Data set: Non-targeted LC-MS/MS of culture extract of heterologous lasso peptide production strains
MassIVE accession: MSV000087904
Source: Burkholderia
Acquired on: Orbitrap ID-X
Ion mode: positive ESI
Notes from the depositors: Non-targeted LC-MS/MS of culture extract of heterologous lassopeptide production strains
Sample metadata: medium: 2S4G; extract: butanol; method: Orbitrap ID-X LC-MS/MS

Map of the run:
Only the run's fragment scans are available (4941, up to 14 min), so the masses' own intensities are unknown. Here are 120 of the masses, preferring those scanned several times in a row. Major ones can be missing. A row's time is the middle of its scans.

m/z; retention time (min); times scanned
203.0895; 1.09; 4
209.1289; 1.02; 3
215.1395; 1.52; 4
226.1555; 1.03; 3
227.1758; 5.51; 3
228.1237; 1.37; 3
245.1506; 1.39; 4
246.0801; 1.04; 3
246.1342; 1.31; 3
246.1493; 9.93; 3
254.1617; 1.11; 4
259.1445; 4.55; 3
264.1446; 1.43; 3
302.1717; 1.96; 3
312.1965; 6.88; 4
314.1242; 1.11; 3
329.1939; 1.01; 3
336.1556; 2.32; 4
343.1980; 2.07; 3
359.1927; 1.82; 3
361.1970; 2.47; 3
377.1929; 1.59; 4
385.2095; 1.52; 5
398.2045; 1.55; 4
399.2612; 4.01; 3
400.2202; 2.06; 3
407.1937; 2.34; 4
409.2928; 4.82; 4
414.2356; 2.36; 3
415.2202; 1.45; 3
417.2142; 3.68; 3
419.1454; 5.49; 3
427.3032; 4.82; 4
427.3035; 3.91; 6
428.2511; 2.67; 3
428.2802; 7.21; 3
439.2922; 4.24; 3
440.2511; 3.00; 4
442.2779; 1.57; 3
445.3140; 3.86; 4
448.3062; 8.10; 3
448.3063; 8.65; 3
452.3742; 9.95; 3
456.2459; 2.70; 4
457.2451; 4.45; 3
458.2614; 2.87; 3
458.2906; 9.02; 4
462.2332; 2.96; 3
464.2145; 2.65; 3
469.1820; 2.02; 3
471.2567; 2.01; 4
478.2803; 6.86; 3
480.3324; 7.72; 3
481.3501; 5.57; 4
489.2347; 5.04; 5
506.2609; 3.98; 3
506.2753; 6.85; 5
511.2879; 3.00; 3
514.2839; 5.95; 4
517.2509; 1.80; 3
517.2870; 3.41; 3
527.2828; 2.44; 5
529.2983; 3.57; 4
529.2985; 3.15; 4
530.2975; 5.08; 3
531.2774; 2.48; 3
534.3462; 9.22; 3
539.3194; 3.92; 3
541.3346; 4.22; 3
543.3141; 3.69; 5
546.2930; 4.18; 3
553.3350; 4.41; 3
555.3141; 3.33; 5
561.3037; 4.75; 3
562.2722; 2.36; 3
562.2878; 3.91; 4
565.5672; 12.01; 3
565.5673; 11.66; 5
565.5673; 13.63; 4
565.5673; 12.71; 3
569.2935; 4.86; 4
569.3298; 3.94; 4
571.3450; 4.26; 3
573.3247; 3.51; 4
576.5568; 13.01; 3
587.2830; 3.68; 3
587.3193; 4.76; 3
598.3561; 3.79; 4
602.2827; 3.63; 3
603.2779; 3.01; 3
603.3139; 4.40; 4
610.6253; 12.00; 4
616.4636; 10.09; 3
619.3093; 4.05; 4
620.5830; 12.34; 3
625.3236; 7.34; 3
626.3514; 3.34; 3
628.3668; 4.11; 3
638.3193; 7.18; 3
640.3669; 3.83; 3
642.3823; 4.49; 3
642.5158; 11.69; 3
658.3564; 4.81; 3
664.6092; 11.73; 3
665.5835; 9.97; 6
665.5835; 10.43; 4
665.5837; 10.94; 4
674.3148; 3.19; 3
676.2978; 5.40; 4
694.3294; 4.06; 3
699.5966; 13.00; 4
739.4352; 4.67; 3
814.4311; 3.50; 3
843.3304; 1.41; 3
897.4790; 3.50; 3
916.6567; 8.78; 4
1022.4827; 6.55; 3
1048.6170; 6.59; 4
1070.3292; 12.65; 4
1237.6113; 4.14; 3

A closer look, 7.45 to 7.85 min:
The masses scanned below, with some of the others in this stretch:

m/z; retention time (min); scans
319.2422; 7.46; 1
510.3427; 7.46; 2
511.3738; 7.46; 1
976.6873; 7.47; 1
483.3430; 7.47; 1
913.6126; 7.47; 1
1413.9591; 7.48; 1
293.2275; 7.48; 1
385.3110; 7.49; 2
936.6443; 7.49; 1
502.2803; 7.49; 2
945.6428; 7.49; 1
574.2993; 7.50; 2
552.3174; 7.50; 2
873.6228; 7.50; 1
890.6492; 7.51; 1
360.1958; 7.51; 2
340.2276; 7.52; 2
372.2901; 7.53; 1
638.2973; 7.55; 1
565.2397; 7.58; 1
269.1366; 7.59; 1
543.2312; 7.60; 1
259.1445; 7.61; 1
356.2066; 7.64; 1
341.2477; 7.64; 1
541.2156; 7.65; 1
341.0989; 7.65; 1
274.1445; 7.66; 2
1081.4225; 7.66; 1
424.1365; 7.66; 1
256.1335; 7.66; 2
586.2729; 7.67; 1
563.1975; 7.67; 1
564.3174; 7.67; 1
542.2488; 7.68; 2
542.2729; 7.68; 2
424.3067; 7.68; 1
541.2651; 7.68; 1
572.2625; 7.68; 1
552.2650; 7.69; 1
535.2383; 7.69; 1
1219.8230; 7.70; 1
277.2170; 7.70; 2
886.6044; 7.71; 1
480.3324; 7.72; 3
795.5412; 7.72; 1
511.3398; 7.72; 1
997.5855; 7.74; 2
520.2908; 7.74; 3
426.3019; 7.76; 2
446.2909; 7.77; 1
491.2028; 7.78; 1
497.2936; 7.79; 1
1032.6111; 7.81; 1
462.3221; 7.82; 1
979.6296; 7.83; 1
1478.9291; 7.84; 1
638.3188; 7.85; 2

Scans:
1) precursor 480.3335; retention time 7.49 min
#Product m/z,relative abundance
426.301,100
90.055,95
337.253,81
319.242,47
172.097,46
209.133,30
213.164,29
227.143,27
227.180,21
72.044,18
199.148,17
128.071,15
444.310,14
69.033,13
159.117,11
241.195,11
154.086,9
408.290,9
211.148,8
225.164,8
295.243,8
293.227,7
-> [M+H]+ of Ala-CA (C27H45NO6); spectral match. CC(NC(=O)CCC(C)C1CCC2C3C(O)CC4CC(O)CCC4(C)C3CC(O)C12C)C(=O)O The spectrum does not separate it from Cholylsarcosine (CC(CCC(=O)N(C)CC(=O)O)C1CCC2C3C(O)CC4CC(O)CCC4(C)C3CC(O)C12C).
Assigned peaks: 90.055 = C3H8NO2+; 159.117 = C12H15+; 172.097 = C8H14NO3+; 199.148 = C15H19+; 209.133 = C16H17+; 211.148 = C16H19+; 213.164 = C16H21+; 225.164 = C17H21+; 227.143 = C16H19O+; 227.180 = C17H23+; 241.195 = C18H25+; 319.242 = C24H31+; 337.253 = C24H33O+; 426.301 = C27H40NO3+ (3 H2O lost); 444.310 = C27H42NO4+ (2 H2O lost)

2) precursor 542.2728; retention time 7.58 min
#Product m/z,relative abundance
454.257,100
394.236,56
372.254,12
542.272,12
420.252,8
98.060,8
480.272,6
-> [M+Na]+ of C28H41NO8; a weak lead is Thailanstatin D, CC(=O)OC(C)C=CC(=O)NC1CC(C)C(CC=C(C)C=CC2CC3(CO3)CC(CC(=O)O)O2)OC1C or something close to it. Estimated probability 0.50.
Structure candidates for C28H41NO8 [M+Na]+, most likely first: Thailanstatin D, CC(=O)OC(C)C=CC(=O)NC1CC(C)C(CC=C(C)C=CC2CC3(CO3)CC(CC(=O)O)O2)OC1C, p=23%; Spliceostatin D, C=C1CC(CC(=O)O)OC(C=CC(C)=CCC2OC(C)C(NC(=O)C=CC(C)OC(C)=O)CC2C)C1O, p=6%; other, p=71%
Assigned peaks: 98.060 = C5H8NO+; 372.254 = C23H34NO3+; 394.236 = C23H33NNaO3+; 454.257 = C25H37NNaO5+ (C3H4O3 lost); 480.272 = C27H39NNaO5+ (CH2O3 lost); 542.272 = C28H41NNaO8+ precursor

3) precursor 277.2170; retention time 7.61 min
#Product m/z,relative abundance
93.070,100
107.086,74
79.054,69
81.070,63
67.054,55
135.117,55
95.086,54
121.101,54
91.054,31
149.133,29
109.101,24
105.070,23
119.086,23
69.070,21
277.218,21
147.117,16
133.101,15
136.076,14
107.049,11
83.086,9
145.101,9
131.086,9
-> The ion is C18H29O2+. Estimated probability 1.00.
Assigned peaks: 67.054 = C5H7+; 69.070 = C5H9+; 79.054 = C6H7+; 81.070 = C6H9+; 83.086 = C6H11+; 91.054 = C7H7+; 93.070 = C7H9+; 95.086 = C7H11+; 105.070 = C8H9+; 107.049 = C7H7O+; 107.086 = C8H11+; 109.101 = C8H13+; 119.086 = C9H11+; 121.101 = C9H13+; 131.086 = C10H11+; 133.101 = C10H13+; 135.117 = C10H15+; 145.101 = C11H13+; 147.117 = C11H15+; 149.133 = C11H17+; 277.218 = C18H29O2+ precursor

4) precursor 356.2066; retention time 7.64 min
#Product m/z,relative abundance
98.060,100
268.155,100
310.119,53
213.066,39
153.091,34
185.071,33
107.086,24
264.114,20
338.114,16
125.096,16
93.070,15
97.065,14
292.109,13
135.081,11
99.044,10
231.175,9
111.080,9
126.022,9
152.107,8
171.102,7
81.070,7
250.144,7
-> By mass alone: 171.102 C9H15O3+, 152.107 C9H14NO+, 135.081 C9H11O+, 125.096 C8H13O+, 111.080 C7H11O+, 107.086 C8H11+, 99.044 C5H7O2+, 98.060 C5H8NO+, 97.065 C6H9O+, 93.070 C7H9+, 81.070 C6H9+.

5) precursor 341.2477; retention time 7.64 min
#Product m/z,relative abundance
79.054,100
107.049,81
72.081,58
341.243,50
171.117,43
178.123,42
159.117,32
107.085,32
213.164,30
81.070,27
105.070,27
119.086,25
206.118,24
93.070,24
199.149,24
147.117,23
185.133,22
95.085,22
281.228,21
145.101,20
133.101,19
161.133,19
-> By mass alone: 171.117 C13H15+, 161.133 C12H17+, 159.117 C12H15+, 147.117 C11H15+, 145.101 C11H13+, 133.101 C10H13+, 119.086 C9H11+, 107.085 C8H11+, 107.049 C7H7O+, 105.070 C8H9+, 95.085 C7H11+, 93.070 C7H9+, 81.070 C6H9+, 79.054 C6H7+, 72.081 C4H10N+.

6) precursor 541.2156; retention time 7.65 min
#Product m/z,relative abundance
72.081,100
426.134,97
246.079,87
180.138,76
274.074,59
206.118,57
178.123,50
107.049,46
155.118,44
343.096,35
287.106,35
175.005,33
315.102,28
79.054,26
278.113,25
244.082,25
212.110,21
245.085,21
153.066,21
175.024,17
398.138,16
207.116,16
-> [M+H]+ of C24H36N4O6S2; probably Romidepsin, CC=C1NC(=O)C2CSSCCC=CC(CC(=O)NC(C(C)C)C(=O)N2)OC(=O)C(C(C)C)NC1=O or a near isomer. Estimated probability 0.78.
Structure candidates for C24H36N4O6S2 [M+H]+, most likely first: Romidepsin, CC=C1NC(=O)C2CSSCCC=CC(CC(=O)NC(C(C)C)C(=O)N2)OC(=O)C(C(C)C)NC1=O, p=31%; other, p=69%
Assigned peaks: 72.081 = C4H10N+; 79.054 = C6H7+; 107.049 = C7H7O+; 153.066 = C7H9N2O2+; 155.118 = C8H15N2O+; 175.005 = C4H5N3O3S+•; 178.123 = C11H16NO+; 180.138 = C11H18NO+; 206.118 = C12H16NO2+; 212.110 = C11H18NOS+; 274.074 = C11H16NO5S+; 278.113 = C13H16N3O4+; 287.106 = C12H19N2O4S+; 315.102 = C13H19N2O5S+; 343.096 = C14H19N2O6S+; 398.138 = C17H24N3O6S+

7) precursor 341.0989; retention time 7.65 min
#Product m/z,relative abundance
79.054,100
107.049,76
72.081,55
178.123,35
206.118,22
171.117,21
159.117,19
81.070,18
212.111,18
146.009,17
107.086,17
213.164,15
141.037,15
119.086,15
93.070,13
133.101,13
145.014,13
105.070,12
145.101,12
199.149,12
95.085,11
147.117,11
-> Ranked ion formulas (unconfirmed): C15H21N2O3S2+, score 0.61; C14H17N2O8+, score 0.14. The first would be C15H20N2O3S2 as [M+H]+. Under C15H21N2O3S2+: fragments: 212.111 C11H18NOS+, 206.118 C12H16NO2+, 178.123 C11H16NO+, 171.117 C13H15+, 159.117 C12H15+, 147.117 C11H15+, 146.009 C5H8NS2+, 145.101 C11H13+, 145.014 C6H9S2+, 141.037 C7H9OS+, 133.101 C10H13+, 119.086 C9H11+, 107.086 C8H11+, 107.049 C7H7O+, 105.070 C8H9+, 95.085 C7H11+, 93.070 C7H9+, 81.070 C6H9+, 79.054 C6H7+, 72.081 C4H10N+.

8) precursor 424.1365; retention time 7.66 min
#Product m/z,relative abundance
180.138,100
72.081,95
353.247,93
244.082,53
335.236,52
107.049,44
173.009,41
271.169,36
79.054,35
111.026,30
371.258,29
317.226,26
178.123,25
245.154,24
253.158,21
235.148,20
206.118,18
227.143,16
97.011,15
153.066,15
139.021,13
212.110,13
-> By mass alone: 153.066 C7H9N2O2+, 107.049 C7H7O+, 79.054 C6H7+, 72.081 C4H10N+.

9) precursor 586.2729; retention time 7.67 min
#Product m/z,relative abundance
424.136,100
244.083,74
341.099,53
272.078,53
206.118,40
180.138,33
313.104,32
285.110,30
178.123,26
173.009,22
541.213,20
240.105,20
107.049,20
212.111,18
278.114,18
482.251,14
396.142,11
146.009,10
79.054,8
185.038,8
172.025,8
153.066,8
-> Mass differences fit C2H7N to 541.213. By mass alone: 153.066 C7H9N2O2+, 107.049 C7H7O+, 79.054 C6H7+.

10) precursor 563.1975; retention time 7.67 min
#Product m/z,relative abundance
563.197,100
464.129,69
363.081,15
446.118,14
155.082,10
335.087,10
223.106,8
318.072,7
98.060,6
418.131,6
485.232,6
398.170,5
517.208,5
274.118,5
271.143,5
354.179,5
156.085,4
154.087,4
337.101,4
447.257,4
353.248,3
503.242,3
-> Comes out with scan 6, and together they fit one molecule, C24H36N4O6S2, as [M+H]+ there and [M+Na]+ here. [M+Na]+ of C24H36N4O6S2; probably Romidepsin, CC=C1NC(=O)C2CSSCCC=CC(CC(=O)NC(C(C)C)C(=O)N2)OC(=O)C(C(C)C)NC1=O or a near isomer. Estimated probability 0.83.
Structure candidates for C24H36N4O6S2 [M+Na]+, most likely first: Romidepsin, CC=C1NC(=O)C2CSSCCC=CC(CC(=O)NC(C(C)C)C(=O)N2)OC(=O)C(C(C)C)NC1=O, p=25%; CC=C1NC(=O)C2CSSCCC=CC(COC(=O)C(C(C)C)NC1=O)C(=O)NC(C(C)C)C(=O)N2, p=4%; other, p=71%
Assigned peaks: 98.060 = C5H8NO+; 154.087 = C8H12NO2+; 155.082 = C7H11N2O2+; 354.179 = C18H25N3NaO3+; 363.081 = C15H20N2NaO3S2+; 418.131 = C21H24NO6S+; 446.118 = C19H25N3NaO4S2+; 464.129 = C19H27N3NaO5S2+ (C5H9NO lost); 517.208 = C23H34N4NaO6S+ (CH2S lost); 563.197 = C24H36N4NaO6S2+ precursor

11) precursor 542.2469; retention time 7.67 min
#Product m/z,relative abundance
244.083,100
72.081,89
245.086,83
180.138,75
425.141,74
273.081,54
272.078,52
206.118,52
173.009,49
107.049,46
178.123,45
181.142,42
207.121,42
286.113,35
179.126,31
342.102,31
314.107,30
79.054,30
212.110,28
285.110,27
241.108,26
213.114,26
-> By mass alone: 173.009 C6H5O6+, 107.049 C7H7O+, 79.054 C6H7+, 72.081 C4H10N+.

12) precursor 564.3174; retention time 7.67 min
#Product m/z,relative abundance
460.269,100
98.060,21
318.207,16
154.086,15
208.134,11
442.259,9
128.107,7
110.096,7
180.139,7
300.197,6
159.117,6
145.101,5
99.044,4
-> C30H46NO9+; most likely C30H45NO9 as [M+H]+. No structure assigned. Estimated probability 0.75.
Assigned peaks: 98.060 = C5H8NO+; 99.044 = C5H7O2+; 110.096 = C7H12N+; 128.107 = C7H14NO+; 145.101 = C11H13+; 154.086 = C8H12NO2+; 159.117 = C12H15+; 180.139 = C11H18NO+; 208.134 = C12H18NO2+; 300.197 = C19H26NO2+; 318.207 = C19H28NO3+; 442.259 = C26H36NO5+; 460.269 = C26H38NO6+

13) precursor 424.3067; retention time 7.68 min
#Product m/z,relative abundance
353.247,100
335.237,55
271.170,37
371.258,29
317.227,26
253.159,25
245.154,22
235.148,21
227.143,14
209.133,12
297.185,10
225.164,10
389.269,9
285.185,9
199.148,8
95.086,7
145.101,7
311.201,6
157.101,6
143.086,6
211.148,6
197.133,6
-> [M+NH4]+ of C24H38O5; probably 7-Ketodeoxycholic acid, CC(CCC(=O)O)C1CCC2C3C(=O)CC4CC(O)CCC4(C)C3CC(O)C12C or a near isomer. Estimated probability 0.87. Class: Steroids and steroid derivatives.
Structure candidates for C24H38O5 [M+NH4]+, most likely first: 7-Ketodeoxycholic acid, CC(CCC(=O)O)C1CCC2C3C(=O)CC4CC(O)CCC4(C)C3CC(O)C12C, p=44%; other, p=56%
Assigned peaks: 95.086 = C7H11+; 143.086 = C11H11+; 145.101 = C11H13+; 157.101 = C12H13+; 197.133 = C15H17+; 199.148 = C15H19+; 209.133 = C16H17+; 211.148 = C16H19+; 225.164 = C17H21+; 227.143 = C16H19O+; 311.201 = C21H27O2+; 335.237 = C24H31O+; 353.247 = C24H33O2+; 371.258 = C24H35O3+ (2 H2O + NH3 lost); 389.269 = C24H37O4+ (H2O + NH3 lost)

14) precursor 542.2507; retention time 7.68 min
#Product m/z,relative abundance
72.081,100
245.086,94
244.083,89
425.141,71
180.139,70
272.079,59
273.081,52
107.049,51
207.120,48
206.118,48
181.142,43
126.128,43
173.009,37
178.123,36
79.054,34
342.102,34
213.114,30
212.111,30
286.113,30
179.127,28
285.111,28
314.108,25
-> Tentative composition C27H41ClNO8+. A better scan would help confirm this.

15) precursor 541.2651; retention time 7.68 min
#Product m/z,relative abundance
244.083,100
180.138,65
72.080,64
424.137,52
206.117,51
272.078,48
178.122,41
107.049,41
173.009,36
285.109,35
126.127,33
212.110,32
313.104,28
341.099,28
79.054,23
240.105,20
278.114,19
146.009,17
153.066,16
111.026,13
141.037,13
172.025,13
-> By mass alone: 173.009 C6H5O6+, 172.025 C6H6NO5+, 153.066 C7H9N2O2+, 126.127 C8H16N+, 107.049 C7H7O+, 79.054 C6H7+, 72.080 C4H10N+.

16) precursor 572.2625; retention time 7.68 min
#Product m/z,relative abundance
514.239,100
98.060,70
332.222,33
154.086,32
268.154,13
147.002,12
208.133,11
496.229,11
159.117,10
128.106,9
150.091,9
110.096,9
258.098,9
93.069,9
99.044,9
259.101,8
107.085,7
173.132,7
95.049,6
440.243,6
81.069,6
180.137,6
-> Tentative composition C28H43ClNO9+. Estimated probability 0.76.
Assigned peaks: 81.069 = C6H9+; 93.069 = C7H9+; 95.049 = C6H7O+; 98.060 = C5H8NO+; 99.044 = C5H7O2+; 107.085 = C8H11+; 110.096 = C7H12N+; 128.106 = C7H14NO+; 150.091 = C9H12NO+; 154.086 = C8H12NO2+; 159.117 = C12H15+; 173.132 = C13H17+; 180.137 = C11H18NO+; 208.133 = C12H18NO2+; 258.098 = C11H16NO6+; 268.154 = C14H22NO4+; 332.222 = C20H30NO3+; 440.243 = C26H34NO5+

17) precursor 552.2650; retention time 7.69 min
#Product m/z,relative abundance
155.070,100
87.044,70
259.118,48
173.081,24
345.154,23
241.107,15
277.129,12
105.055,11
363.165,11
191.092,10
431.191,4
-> Likely CC(O)CC(=O)OC(C)CC(=O)OC(C)CC(=O)OC(C)CC(=O)OC(C)CC(=O)OC(C)CC(=O)O (C24H38O13, [M+NH4]+). Estimated probability 0.76.
Structure candidates for C24H38O13 [M+NH4]+, most likely first: CC(O)CC(=O)OC(C)CC(=O)OC(C)CC(=O)OC(C)CC(=O)OC(C)CC(=O)OC(C)CC(=O)O, p=76%; other, p=24%
Assigned peaks: 87.044 = C4H7O2+; 105.055 = C4H9O3+; 155.070 = C8H11O3+; 173.081 = C8H13O4+; 191.092 = C8H15O5+; 241.107 = C12H17O5+; 259.118 = C12H19O6+; 277.129 = C12H21O7+; 345.154 = C16H25O8+; 363.165 = C16H27O9+; 431.191 = C20H31O10+

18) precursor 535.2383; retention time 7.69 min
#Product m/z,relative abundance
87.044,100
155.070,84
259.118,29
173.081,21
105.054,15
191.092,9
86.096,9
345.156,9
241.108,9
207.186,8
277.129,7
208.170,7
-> Elutes with scan 17, and together they fit one molecule, C24H38O13, as [M+NH4]+ there and [M+H]+ here. Likely CC(O)CC(=O)OC(C)CC(=O)OC(C)CC(=O)OC(C)CC(=O)OC(C)CC(=O)OC(C)CC(=O)O (C24H38O13, [M+H]+). Estimated probability 0.71. Class: Carboxylic acids and derivatives.
Structure candidates for C24H38O13 [M+H]+, most likely first: CC(O)CC(=O)OC(C)CC(=O)OC(C)CC(=O)OC(C)CC(=O)OC(C)CC(=O)OC(C)CC(=O)O, p=71%; other, p=29%
Assigned peaks: 87.044 = C4H7O2+; 105.054 = C4H9O3+; 155.070 = C8H11O3+; 173.081 = C8H13O4+; 191.092 = C8H15O5+; 241.108 = C12H17O5+; 259.118 = C12H19O6+; 277.129 = C12H21O7+; 345.156 = C16H25O8+

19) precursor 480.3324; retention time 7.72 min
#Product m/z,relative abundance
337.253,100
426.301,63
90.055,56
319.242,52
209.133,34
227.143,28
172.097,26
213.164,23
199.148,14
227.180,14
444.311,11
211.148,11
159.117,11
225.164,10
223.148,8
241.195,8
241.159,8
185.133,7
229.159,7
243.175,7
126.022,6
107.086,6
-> [M+H]+, C27H45NO6, CC(NC(=O)CCC(C)C1CCC2C3C(O)CC4CC(O)CCC4(C)C3CC(O)C12C)C(=O)O, Ala-CA [level 2] No standard was run, so an isomer is possible.
Assigned peaks: 90.055 = C3H8NO2+; 107.086 = C8H11+; 159.117 = C12H15+; 172.097 = C8H14NO3+; 185.133 = C14H17+; 199.148 = C15H19+; 209.133 = C16H17+; 211.148 = C16H19+; 213.164 = C16H21+; 223.148 = C17H19+; 225.164 = C17H21+; 227.143 = C16H19O+; 227.180 = C17H23+; 229.159 = C16H21O+; 241.159 = C17H21O+; 241.195 = C18H25+; 243.175 = C17H23O+; 319.242 = C24H31+; 337.253 = C24H33O+; 426.301 = C27H40NO3+ (3 H2O lost); 444.311 = C27H42NO4+ (2 H2O lost)

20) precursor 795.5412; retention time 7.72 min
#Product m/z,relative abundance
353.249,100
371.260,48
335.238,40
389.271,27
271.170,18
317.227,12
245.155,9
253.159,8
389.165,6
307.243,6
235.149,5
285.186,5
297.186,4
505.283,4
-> Tentative composition C48H75O9+. Another ion of the same compound would help confirm this. Estimated probability 0.89.
Assigned peaks: 235.149 = C18H19+; 245.155 = C16H21O2+; 253.159 = C18H21O+; 271.170 = C18H23O2+; 297.186 = C20H25O2+; 307.243 = C23H31+; 317.227 = C24H29+; 335.238 = C24H31O+; 353.249 = C24H33O2+

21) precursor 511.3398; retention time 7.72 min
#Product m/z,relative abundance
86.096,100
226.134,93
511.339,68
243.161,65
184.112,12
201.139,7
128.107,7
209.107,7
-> By mass alone: 128.107 C7H14NO+, 86.096 C5H12N+.

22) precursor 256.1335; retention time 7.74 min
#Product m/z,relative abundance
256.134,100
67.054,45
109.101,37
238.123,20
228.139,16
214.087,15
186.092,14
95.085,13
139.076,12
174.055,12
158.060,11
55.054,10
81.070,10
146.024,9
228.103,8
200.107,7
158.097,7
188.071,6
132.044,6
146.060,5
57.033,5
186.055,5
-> The ion is C16H18NO2+. Estimated probability 0.99.
Assigned peaks: 55.054 = C4H7+; 57.033 = C3H5O+; 67.054 = C5H7+; 81.070 = C6H9+; 95.085 = C7H11+; 109.101 = C8H13+; 132.044 = C8H6NO+; 139.076 = C8H11O2+; 146.060 = C9H8NO+; 158.060 = C10H8NO+ (C6H10O lost); 158.097 = C11H12N+ (C5H6O2 lost); 174.055 = C10H8NO2+ (C6H10 lost); 186.055 = C11H8NO2+ (C5H10 lost); 186.092 = C12H12NO+ (C4H6O lost); 188.071 = C11H10NO2+ (C5H8 lost); 200.107 = C13H14NO+ (C3H4O lost); 214.087 = C13H12NO2+ (C3H6 lost); 228.103 = C14H14NO2+ (C2H4 lost); 228.139 = C15H18NO+ (CO lost); 238.123 = C16H16NO+ (H2O lost); 256.134 = C16H18NO2+ precursor

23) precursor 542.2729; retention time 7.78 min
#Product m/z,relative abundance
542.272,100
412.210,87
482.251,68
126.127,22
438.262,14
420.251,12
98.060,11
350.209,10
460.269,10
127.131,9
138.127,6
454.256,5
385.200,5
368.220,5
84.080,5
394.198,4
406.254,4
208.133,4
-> [M+Na]+ of C28H41NO8; a weak lead is Thailanstatin D, CC(=O)OC(C)C=CC(=O)NC1CC(C)C(CC=C(C)C=CC2CC3(CO3)CC(CC(=O)O)O2)OC1C or something close to it. Estimated probability 0.50.
Structure candidates for C28H41NO8 [M+Na]+, most likely first: Thailanstatin D, CC(=O)OC(C)C=CC(=O)NC1CC(C)C(CC=C(C)C=CC2CC3(CO3)CC(CC(=O)O)O2)OC1C, p=12%; CC(=O)OC(C)C=CC(=O)NC1CC(C)C(CC=C(C)C=CC2OC(CC=O)CC3(CO3)C2O)OC1C, p=5%; Spliceostatin D, C=C1CC(CC(=O)O)OC(C=CC(C)=CCC2OC(C)C(NC(=O)C=CC(C)OC(C)=O)CC2C)C1O, p=5%; other, p=78%
Assigned peaks: 84.080 = C5H10N+; 98.060 = C5H8NO+; 126.127 = C8H16N+; 138.127 = C9H16N+; 208.133 = C12H18NO2+; 350.209 = C21H29NNaO2+; 368.220 = C21H31NNaO3+; 394.198 = C22H29NNaO4+; 412.210 = C22H31NNaO5+; 420.251 = C25H35NNaO3+; 438.262 = C25H37NNaO4+; 454.256 = C25H37NNaO5+ (C3H4O3 lost); 460.269 = C26H38NO6+ (C2H3NaO2 lost); 482.251 = C26H37NNaO6+ (C2H4O2 lost); 542.272 = C28H41NNaO8+ precursor

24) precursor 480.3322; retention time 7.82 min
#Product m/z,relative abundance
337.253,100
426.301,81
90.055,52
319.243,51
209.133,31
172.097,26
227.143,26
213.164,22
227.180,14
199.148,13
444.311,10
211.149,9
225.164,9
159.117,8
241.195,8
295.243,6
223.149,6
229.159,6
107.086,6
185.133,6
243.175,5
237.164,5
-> C27H45NO6, seen as [M+H]+. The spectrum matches Ala-CA, CC(CCC(=O)NC(C)C(=O)O)C1CCC2C3C(O)CC4CC(O)CCC4(C)C3CC(O)C12C (MSI level 2).
Assigned peaks: 90.055 = C3H8NO2+; 107.086 = C8H11+; 159.117 = C12H15+; 172.097 = C8H14NO3+; 185.133 = C14H17+; 199.148 = C15H19+; 209.133 = C16H17+; 211.149 = C16H19+; 213.164 = C16H21+; 223.149 = C17H19+; 225.164 = C17H21+; 227.143 = C16H19O+; 227.180 = C17H23+; 229.159 = C16H21O+; 237.164 = C18H21+; 241.195 = C18H25+; 243.175 = C17H23O+; 319.243 = C24H31+; 337.253 = C24H33O+; 426.301 = C27H40NO3+ (3 H2O lost); 444.311 = C27H42NO4+ (2 H2O lost)

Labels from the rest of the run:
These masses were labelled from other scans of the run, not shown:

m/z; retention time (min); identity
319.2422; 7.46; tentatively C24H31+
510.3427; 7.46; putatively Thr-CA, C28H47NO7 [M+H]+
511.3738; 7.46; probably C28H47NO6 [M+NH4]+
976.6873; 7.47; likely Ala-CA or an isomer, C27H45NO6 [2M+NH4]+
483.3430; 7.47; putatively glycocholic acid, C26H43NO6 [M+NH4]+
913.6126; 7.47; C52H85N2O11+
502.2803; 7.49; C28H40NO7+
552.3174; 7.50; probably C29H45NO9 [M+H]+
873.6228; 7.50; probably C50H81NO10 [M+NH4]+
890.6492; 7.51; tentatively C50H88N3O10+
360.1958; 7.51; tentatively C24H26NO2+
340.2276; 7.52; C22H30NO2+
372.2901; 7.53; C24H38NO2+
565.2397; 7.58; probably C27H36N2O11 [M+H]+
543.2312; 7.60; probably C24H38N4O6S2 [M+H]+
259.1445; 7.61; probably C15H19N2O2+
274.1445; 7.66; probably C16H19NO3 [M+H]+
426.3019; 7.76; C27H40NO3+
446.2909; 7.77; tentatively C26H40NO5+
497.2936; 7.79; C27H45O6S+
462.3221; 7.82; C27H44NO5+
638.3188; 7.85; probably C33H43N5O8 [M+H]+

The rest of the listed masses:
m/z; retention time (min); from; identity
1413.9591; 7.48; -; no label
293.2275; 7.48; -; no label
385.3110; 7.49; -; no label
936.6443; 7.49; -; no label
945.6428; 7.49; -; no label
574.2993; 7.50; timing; probably [M+Na]+ of the molecule that gives 552.3174 (C29H45NO9)
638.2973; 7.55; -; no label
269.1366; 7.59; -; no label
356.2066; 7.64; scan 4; no label
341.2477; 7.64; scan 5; no label
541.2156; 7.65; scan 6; likely Romidepsin or an isomer, C24H36N4O6S2 [M+H]+
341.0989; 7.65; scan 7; no label
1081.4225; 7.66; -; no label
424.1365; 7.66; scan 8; no label
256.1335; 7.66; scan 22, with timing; probably [M+H-H2O]+ of the molecule that gives 274.1445 (C16H19NO3)
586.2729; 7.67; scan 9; no label
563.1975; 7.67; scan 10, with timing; probably [M+Na]+ of the molecule that gives 541.2156 (likely Romidepsin or an isomer)
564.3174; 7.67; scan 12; probably C30H45NO9 [M+H]+
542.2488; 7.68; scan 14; tentatively C27H41ClNO8+
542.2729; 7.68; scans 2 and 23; tentatively Thailanstatin D or an isomer, C28H41NO8 [M+Na]+
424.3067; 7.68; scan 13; likely 7-Ketodeoxycholic acid or an isomer, C24H38O5 [M+NH4]+
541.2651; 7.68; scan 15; no label
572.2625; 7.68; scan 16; tentatively C28H43ClNO9+
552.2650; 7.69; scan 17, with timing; probably [M+NH4]+ of the molecule that gives 535.2383 (C24H38O13), usually a lab contaminant
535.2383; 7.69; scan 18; likely CC(O)CC(=O)OC(C)CC(=O)OC(C)CC(=O)OC(C)CC(=O)OC(C)CC(=O)OC(C)CC(=O)O, C24H38O13 [M+H]+, usually a lab contaminant
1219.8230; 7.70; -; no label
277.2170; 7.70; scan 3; C18H29O2+
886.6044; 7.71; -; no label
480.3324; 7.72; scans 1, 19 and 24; putatively Ala-CA or an isomer, C27H45NO6 [M+H]+
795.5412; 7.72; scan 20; tentatively C48H75O9+
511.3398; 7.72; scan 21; no label
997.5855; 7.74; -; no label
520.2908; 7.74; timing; probably [M+H]+ of the molecule that gives 542.2729 (tentatively Thailanstatin D or an isomer)
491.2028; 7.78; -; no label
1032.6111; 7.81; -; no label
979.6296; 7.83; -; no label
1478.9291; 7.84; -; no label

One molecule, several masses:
- At 7.50 min, 2 masses probably come from one molecule, C29H45NO9: 552.3174 [M+H]+ and 574.2993 [M+Na]+.
- At 7.65 min, 2 masses probably come from one molecule, likely Romidepsin or an isomer (C24H36N4O6S2): 541.2156 [M+H]+ and 563.1975 [M+Na]+.
- At 7.66 min, 2 masses probably come from one molecule, C16H19NO3: 274.1445 [M+H]+ and 256.1335 [M+H-H2O]+.
- At 7.68 min, 2 masses probably come from one molecule, tentatively Thailanstatin D or an isomer (C28H41NO8): 542.2729 [M+Na]+ and 520.2908 [M+H]+.
- At 7.69 min, 2 masses probably come from one molecule, likely CC(O)CC(=O)OC(C)CC(=O)OC(C)CC(=O)OC(C)CC(=O)OC(C)CC(=O)OC(C)CC(=O)O (C24H38O13), usually a lab contaminant: 535.2383 [M+H]+ and 552.2650 [M+NH4]+.